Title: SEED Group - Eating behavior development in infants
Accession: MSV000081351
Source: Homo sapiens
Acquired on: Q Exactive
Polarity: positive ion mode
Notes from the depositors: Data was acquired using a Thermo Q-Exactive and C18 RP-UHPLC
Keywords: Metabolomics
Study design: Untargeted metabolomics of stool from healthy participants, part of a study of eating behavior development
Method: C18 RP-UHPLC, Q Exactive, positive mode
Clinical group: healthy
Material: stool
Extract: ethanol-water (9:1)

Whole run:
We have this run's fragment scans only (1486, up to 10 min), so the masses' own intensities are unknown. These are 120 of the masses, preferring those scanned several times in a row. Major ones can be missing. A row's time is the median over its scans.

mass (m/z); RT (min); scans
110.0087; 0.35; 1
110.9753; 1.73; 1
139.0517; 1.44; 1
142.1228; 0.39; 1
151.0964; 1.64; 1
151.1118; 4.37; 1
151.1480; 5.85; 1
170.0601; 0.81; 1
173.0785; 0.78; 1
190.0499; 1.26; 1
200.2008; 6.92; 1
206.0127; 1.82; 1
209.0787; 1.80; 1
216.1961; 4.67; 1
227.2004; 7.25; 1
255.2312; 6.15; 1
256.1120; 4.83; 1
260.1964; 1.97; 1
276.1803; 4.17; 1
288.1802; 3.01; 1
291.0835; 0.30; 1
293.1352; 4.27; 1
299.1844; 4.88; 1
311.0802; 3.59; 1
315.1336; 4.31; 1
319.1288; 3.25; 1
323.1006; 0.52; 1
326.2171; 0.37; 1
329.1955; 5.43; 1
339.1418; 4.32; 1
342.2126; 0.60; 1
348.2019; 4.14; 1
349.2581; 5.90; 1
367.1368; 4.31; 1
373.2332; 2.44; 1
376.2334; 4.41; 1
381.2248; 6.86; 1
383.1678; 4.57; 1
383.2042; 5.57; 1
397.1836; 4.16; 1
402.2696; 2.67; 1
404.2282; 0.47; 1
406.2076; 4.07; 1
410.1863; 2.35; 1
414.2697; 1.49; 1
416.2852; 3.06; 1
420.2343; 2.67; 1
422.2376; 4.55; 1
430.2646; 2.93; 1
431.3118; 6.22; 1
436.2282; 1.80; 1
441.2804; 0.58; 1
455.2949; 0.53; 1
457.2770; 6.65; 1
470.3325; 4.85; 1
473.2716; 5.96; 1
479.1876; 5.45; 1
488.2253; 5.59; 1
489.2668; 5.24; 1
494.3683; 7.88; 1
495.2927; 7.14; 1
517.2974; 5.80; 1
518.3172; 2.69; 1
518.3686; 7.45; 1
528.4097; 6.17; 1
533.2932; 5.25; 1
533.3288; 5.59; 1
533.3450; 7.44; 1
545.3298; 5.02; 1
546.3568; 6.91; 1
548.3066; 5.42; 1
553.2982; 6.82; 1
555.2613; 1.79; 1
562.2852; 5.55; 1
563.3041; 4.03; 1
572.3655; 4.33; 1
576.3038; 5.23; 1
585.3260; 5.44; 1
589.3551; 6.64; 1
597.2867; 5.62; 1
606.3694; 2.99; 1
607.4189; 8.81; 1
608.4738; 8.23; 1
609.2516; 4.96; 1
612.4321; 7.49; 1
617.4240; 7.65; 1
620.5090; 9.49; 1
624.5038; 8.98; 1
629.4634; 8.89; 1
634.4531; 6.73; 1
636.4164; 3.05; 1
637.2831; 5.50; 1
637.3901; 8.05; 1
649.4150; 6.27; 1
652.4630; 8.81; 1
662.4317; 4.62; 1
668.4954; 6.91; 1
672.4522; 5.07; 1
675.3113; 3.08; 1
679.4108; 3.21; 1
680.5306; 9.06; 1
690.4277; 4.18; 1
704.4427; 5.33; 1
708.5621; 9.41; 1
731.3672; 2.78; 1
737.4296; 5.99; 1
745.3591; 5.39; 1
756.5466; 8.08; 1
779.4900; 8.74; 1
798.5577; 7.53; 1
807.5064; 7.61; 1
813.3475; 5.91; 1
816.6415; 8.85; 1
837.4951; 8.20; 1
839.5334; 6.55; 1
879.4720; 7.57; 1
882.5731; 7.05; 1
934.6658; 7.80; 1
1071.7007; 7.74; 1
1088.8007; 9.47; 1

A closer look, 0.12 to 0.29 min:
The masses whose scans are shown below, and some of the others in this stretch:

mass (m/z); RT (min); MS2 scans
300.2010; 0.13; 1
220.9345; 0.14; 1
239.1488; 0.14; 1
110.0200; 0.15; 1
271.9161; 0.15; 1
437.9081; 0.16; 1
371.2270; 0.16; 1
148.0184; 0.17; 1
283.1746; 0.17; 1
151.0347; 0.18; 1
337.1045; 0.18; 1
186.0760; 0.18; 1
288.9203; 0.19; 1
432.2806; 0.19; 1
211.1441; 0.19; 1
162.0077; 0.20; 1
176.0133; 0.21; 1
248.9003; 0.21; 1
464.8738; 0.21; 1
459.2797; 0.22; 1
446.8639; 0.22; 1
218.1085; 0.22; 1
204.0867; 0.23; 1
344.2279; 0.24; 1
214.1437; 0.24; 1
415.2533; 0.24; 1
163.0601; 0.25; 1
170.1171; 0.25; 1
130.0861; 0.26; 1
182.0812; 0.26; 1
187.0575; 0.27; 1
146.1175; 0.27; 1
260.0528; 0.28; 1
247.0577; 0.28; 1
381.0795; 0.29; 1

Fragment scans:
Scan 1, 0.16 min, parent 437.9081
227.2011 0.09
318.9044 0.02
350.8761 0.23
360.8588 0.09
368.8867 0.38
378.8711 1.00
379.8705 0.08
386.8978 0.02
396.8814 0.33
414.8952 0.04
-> Likely inorganic or metal-containing ion. Confidence 0.80.

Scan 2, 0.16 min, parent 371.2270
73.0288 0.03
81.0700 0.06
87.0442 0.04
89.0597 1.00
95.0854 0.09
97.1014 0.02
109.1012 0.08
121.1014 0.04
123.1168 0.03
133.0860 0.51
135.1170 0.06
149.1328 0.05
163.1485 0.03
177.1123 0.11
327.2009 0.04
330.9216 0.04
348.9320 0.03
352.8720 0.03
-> Likely Octaethylene glycol, OCCOCCOCCOCCOCCOCCOCCOCCO (C16H34O9, [M+H]+). Confidence 0.89. Likely class: Organooxygen compounds.
Chance of each structure for C16H34O9 [M+H]+: Octaethylene glycol, OCCOCCOCCOCCOCCOCCOCCOCCO (0.89); none of these (0.11)
Annotated peaks: 81.0700 C6H9+; 89.0597 C4H9O2+ (piece *CCOCCO); 95.0854 C7H11+; 109.1012 C8H13+; 135.1170 C10H15+; 149.1328 C11H17+; 177.1123 C8H17O4+ (piece *CCOCCOCCOCCO)

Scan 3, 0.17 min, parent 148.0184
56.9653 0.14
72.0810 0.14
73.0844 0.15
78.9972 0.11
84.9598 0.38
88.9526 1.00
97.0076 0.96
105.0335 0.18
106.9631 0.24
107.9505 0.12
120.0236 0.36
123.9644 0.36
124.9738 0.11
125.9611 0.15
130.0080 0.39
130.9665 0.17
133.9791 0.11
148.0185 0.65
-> Mass differences fit H2O to 130.0080, CO to 120.0236. Formula: undetermined. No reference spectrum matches.

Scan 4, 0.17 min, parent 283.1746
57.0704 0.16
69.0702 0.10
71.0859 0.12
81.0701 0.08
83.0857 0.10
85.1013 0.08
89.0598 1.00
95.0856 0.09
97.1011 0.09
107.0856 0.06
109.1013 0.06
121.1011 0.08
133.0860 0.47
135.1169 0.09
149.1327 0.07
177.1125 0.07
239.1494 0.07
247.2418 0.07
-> Likely Hexaethylene glycol, OCCOCCOCCOCCOCCOCCO (C12H26O7, [M+H]+). Confidence 0.79.
Chance of each structure for C12H26O7 [M+H]+: Hexaethylene glycol, OCCOCCOCCOCCOCCOCCO (0.79); none of these (0.21)
Annotated peaks: 57.0704 C4H9+; 69.0702 C5H9+; 71.0859 C5H11+; 81.0701 C6H9+; 83.0857 C6H11+; 85.1013 C6H13+; 89.0598 C4H9O2+ (piece *CCOCCO); 95.0856 C7H11+; 97.1011 C7H13+; 107.0856 C8H11+; 109.1013 C8H13+; 121.1011 C9H13+; 135.1169 C10H15+; 149.1327 C11H17+; 177.1125 C8H17O4+ (piece *CCOCCOCCOCCO); 239.1494 C10H23O6+

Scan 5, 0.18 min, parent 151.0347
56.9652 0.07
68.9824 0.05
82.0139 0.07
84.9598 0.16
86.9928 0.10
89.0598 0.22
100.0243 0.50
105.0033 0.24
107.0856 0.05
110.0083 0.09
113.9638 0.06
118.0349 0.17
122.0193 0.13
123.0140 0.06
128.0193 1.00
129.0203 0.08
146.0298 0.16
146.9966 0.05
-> Probably not a sample metabolite as such: magnesium adduct ion, MgC5H7N2O2+. Confidence 0.79.

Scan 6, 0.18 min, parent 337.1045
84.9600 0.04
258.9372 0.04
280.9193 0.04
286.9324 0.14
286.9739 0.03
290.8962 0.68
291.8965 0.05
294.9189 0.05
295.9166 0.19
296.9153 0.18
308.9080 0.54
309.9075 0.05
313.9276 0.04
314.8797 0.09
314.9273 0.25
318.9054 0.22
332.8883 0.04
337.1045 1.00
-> Composition C18H18NaO5+; not identified further. This ion alone may not settle the call. Much of the strong signal is not assigned to this ion.

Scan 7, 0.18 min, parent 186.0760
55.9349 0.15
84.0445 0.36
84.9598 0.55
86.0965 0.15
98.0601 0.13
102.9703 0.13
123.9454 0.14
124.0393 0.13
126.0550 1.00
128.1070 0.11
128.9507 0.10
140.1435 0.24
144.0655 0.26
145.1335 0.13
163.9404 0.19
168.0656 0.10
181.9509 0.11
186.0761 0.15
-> Composition C8H12NO4+; not identified further. Confidence 1.00.
Chance of each structure for C8H13NO5 [M+H-H2O]+: CC(=O)NC1C2OCC(O2)C(O)C1O (0.17); none of these (0.83)
Annotated peaks: 84.0445 C4H6NO+; 86.0965 C5H12N+; 98.0601 C5H8NO+; 124.0393 C6H6NO2+; 126.0550 C6H8NO2+; 144.0655 C6H10NO3+; 168.0656 C8H10NO3+; 186.0761 C8H12NO4+ (precursor)

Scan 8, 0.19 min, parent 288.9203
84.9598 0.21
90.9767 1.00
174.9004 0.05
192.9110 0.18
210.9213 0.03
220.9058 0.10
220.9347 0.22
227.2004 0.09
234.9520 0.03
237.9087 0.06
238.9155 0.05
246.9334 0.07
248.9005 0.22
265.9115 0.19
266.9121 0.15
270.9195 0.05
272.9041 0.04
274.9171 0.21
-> Likely inorganic or metal-containing ion. Confidence 0.80.

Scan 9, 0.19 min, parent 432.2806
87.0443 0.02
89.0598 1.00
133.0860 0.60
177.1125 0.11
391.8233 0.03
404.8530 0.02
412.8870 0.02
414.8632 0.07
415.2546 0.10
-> Likely Nonaethylene glycol, OCCOCCOCCOCCOCCOCCOCCOCCOCCO (C18H38O10, [M+NH4]+). Confidence 0.86. Likely class: Organooxygen compounds.
Chance of each structure for C18H38O10 [M+NH4]+: Nonaethylene glycol, OCCOCCOCCOCCOCCOCCOCCOCCOCCO (0.86); none of these (0.14)
Annotated peaks: 89.0598 C4H9O2+ (piece *CCOCCO); 177.1125 C8H17O4+ (piece *CCOCCOCCOCCO); 415.2546 C18H39O10+

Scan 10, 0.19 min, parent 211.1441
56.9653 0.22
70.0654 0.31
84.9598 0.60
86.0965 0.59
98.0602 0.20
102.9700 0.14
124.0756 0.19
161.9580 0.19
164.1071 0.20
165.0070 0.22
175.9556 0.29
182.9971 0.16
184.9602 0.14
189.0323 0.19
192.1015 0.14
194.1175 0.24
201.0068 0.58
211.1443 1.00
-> Composition C11H19N2O2+; not identified further.

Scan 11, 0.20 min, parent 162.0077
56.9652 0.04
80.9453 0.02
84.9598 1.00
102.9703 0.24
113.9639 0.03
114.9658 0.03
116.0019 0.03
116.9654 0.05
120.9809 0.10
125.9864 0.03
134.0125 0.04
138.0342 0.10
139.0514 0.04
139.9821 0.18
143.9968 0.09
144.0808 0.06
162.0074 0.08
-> Likely metal adduct ion. Confidence 0.64.

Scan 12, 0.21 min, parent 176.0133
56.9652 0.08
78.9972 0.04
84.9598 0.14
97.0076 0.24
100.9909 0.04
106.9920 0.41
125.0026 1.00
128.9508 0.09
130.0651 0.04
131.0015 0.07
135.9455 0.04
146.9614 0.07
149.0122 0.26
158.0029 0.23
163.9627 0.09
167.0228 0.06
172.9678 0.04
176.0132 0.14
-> Probably not a sample metabolite as such: calcium adduct ion, CaC6H6N3O+. Confidence 0.83.

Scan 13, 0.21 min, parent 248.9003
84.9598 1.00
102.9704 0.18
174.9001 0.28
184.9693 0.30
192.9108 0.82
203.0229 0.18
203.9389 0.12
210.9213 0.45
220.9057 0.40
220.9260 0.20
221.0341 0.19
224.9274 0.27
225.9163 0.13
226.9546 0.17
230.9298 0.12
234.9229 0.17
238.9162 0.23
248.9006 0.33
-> Likely inorganic or metal-containing ion. Confidence 0.80.

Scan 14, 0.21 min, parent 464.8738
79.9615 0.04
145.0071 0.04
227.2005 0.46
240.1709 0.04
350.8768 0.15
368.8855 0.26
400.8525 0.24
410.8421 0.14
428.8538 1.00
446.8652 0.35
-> Likely inorganic or metal-containing ion. Confidence 0.80.

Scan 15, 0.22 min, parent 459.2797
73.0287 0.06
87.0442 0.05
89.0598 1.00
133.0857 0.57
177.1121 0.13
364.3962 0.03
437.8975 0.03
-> C20H42O11, seen as [M+H]+; assigned to decaethylene glycol, OCCOCCOCCOCCOCCOCCOCCOCCOCCOCCO. Confidence 0.92. Likely class: Organooxygen compounds.
Chance of each structure for C20H42O11 [M+H]+: decaethylene glycol, OCCOCCOCCOCCOCCOCCOCCOCCOCCOCCO (0.92); none of these (0.08)
Annotated peaks: 73.0287 C3H5O2+; 87.0442 C4H7O2+; 89.0598 C4H9O2+ (piece *CCOCCO); 177.1121 C8H17O4+ (piece *CCOCCOCCOCCO)

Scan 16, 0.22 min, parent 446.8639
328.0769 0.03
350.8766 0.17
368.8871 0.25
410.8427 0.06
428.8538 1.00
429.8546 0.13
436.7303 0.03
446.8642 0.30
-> Likely inorganic or metal-containing ion. Confidence 0.80.

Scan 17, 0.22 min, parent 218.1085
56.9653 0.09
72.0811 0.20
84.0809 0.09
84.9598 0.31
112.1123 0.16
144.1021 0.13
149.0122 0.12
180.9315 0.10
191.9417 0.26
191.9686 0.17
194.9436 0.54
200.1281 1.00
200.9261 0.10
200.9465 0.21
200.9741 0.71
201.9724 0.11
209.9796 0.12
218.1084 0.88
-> Formula: undetermined. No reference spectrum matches.

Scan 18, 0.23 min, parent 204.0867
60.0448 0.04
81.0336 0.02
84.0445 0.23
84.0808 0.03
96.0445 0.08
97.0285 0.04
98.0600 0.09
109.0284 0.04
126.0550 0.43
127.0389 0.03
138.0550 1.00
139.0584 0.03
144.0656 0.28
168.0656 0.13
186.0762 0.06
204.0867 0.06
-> Putatively N-acetylglucosamine (C8H15NO6, [M+H-H2O]+): CC(=O)NC1C(O)OC(CO)C(O)C1O Alternative with the same formula: N-Acetyl-D-Mannosamine (CC(O)=NC(C=O)C(O)C(O)C(O)CO). Belongs to Organic oxygen compounds / Organooxygen compounds.
Annotated peaks: 60.0448 C2H6NO+; 81.0336 C5H5O+; 84.0445 C4H6NO+; 96.0445 C5H6NO+; 97.0285 C5H5O2+; 98.0600 C5H8NO+; 109.0284 C6H5O2+; 126.0550 C6H8NO2+; 127.0389 C6H7O3+; 138.0550 C7H8NO2+; 144.0656 C6H10NO3+; 168.0656 C8H10NO3+; 186.0762 C8H12NO4+; 204.0867 C8H14NO5+ (precursor)

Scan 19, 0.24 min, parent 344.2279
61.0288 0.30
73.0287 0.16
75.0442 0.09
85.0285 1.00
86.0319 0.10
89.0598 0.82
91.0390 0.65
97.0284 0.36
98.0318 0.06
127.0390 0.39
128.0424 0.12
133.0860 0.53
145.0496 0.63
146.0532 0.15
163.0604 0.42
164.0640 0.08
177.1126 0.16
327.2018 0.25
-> C14H30O8, seen as [M+NH4]+; assigned to heptaethylene glycol, OCCOCCOCCOCCOCCOCCOCCO. This scan alone may not settle the call. Confidence 0.93.
Chance of each structure for C14H30O8 [M+NH4]+: heptaethylene glycol, OCCOCCOCCOCCOCCOCCOCCO (0.93); none of these (0.07)
Annotated peaks: 61.0288 C2H5O2+; 73.0287 C3H5O2+; 75.0442 C3H7O2+; 85.0285 C4H5O2+; 89.0598 C4H9O2+ (piece *CCOCCO); 91.0390 C3H7O3+; 97.0284 C5H5O2+; 127.0390 C6H7O3+; 145.0496 C6H9O4+; 163.0604 C6H11O5+; 177.1126 C8H17O4+ (piece *CCOCCOCCOCCO); 327.2018 C14H31O8+

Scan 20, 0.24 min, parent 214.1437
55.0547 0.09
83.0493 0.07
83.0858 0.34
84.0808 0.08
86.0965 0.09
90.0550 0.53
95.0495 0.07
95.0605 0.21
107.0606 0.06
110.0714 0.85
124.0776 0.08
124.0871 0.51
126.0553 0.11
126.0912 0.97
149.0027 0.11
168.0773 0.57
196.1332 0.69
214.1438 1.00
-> Composition C11H20NO3+; not identified further. Confidence 0.98.
Annotated peaks: 55.0547 C4H7+; 83.0493 C5H7O+; 83.0858 C6H11+; 84.0808 C5H10N+; 86.0965 C5H12N+; 90.0550 C3H8NO2+; 95.0495 C6H7O+; 126.0553 C6H8NO2+; 126.0912 C7H12NO+; 168.0773 C9H12O3+•; 196.1332 C11H18NO2+; 214.1438 C11H20NO3+ (precursor)

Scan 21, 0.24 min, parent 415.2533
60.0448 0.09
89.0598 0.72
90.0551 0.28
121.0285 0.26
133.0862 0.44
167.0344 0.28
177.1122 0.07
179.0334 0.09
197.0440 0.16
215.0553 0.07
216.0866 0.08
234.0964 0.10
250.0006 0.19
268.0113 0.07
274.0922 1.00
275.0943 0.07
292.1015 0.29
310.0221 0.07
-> Elutes with scan 9, and together they fit one molecule, C18H38O10, as [M+NH4]+ there and [M+H]+ here. So this ion is probably C18H39O10+.
Annotated peaks: 89.0598 C4H9O2+; 121.0285 C7H5O2+; 167.0344 C8H7O4+; 177.1122 C8H17O4+; 179.0334 C9H7O4+; 197.0440 C9H9O5+; 215.0553 C9H11O6+

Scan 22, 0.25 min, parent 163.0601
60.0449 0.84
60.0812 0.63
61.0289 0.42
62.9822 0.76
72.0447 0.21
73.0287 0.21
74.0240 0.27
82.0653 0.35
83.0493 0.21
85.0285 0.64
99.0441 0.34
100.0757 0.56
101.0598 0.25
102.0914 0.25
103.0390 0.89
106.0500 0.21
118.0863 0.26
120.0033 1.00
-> Composition C6H11O5+; not identified further.

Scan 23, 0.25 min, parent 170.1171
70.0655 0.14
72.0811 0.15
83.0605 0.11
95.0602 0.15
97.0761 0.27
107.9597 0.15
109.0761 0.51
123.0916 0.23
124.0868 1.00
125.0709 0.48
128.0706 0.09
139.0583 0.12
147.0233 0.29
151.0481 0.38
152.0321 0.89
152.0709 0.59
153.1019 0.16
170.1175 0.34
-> Best ion formula, uncertain: C9H16NO2+.

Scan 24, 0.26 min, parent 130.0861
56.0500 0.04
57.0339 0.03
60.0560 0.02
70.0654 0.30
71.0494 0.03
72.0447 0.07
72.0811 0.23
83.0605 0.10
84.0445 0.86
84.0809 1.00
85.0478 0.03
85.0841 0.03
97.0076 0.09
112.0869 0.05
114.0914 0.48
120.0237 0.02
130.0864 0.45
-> Likely formula C6H11NO2 ([M+H]+, ion C6H12NO2+). Confidence 0.95. Likely class: Carboxylic acids and derivatives.
Chance of each structure for C6H11NO2 [M+H]+: Pipecolic acid, O=C(O)C1CCCCN1 (0.16); 2-iminohexanoic acid, CCCCC(=N)C(=O)O (0.04); none of these (0.80)
Annotated peaks: 70.0654 C4H8N+; 72.0447 C3H6NO+; 72.0811 C4H10N+; 84.0445 C4H6NO+; 84.0809 C5H10N+; 130.0864 C6H12NO2+ (precursor)

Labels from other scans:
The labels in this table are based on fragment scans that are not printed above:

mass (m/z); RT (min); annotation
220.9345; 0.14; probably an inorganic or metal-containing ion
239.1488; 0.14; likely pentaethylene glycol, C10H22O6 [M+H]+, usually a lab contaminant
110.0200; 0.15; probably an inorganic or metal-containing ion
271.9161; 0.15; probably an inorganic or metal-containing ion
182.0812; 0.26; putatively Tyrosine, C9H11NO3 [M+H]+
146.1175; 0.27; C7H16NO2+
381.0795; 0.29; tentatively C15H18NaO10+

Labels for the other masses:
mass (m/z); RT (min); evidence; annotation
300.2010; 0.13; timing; probably [M+NH4]+ of the molecule that gives 283.1746 (likely Hexaethylene glycol), usually a lab contaminant
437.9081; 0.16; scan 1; probably an inorganic or metal-containing ion
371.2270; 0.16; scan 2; likely Octaethylene glycol, C16H34O9 [M+H]+, usually a lab contaminant
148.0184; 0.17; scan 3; unlabelled
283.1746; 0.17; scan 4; likely Hexaethylene glycol, C12H26O7 [M+H]+, usually a lab contaminant
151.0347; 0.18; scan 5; probably a magnesium adduct ion
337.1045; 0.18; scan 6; probably C18H18NaO5+ (the spectrum may be mixed)
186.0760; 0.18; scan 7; C8H12NO4+
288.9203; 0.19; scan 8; probably an inorganic or metal-containing ion
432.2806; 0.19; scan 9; likely Nonaethylene glycol, C18H38O10 [M+NH4]+, usually a lab contaminant
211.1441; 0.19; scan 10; probably C11H19N2O2+
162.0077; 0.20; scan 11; probably a metal adduct ion
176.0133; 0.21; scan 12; probably a calcium adduct ion
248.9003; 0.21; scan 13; probably an inorganic or metal-containing ion
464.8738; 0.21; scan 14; probably an inorganic or metal-containing ion
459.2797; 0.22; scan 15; decaethylene glycol, C20H42O11 [M+H]+, usually a lab contaminant
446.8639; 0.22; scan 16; probably an inorganic or metal-containing ion
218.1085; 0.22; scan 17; unlabelled
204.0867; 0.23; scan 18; putatively N-acetylglucosamine or an isomer, C8H15NO6 [M+H-H2O]+
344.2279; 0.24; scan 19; likely heptaethylene glycol, C14H30O8 [M+NH4]+, usually a lab contaminant
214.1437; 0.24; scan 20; C11H20NO3+
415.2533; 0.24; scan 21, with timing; probably [M+H]+ of the molecule that gives 432.2806 (likely Nonaethylene glycol), usually a lab contaminant
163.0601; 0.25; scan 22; probably C6H11O5+
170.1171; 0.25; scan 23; tentatively C9H16NO2+
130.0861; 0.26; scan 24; probably C6H11NO2 [M+H]+
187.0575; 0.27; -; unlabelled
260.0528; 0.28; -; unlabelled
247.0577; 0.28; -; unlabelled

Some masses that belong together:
- At 0.17 min, 2 masses probably come from one molecule, likely Hexaethylene glycol (C12H26O7), usually a lab contaminant: 283.1746 [M+H]+ and 300.2010 [M+NH4]+.
- At 0.19 min, 2 masses probably come from one molecule, likely Nonaethylene glycol (C18H38O10), usually a lab contaminant: 432.2806 [M+NH4]+ and 415.2533 [M+H]+.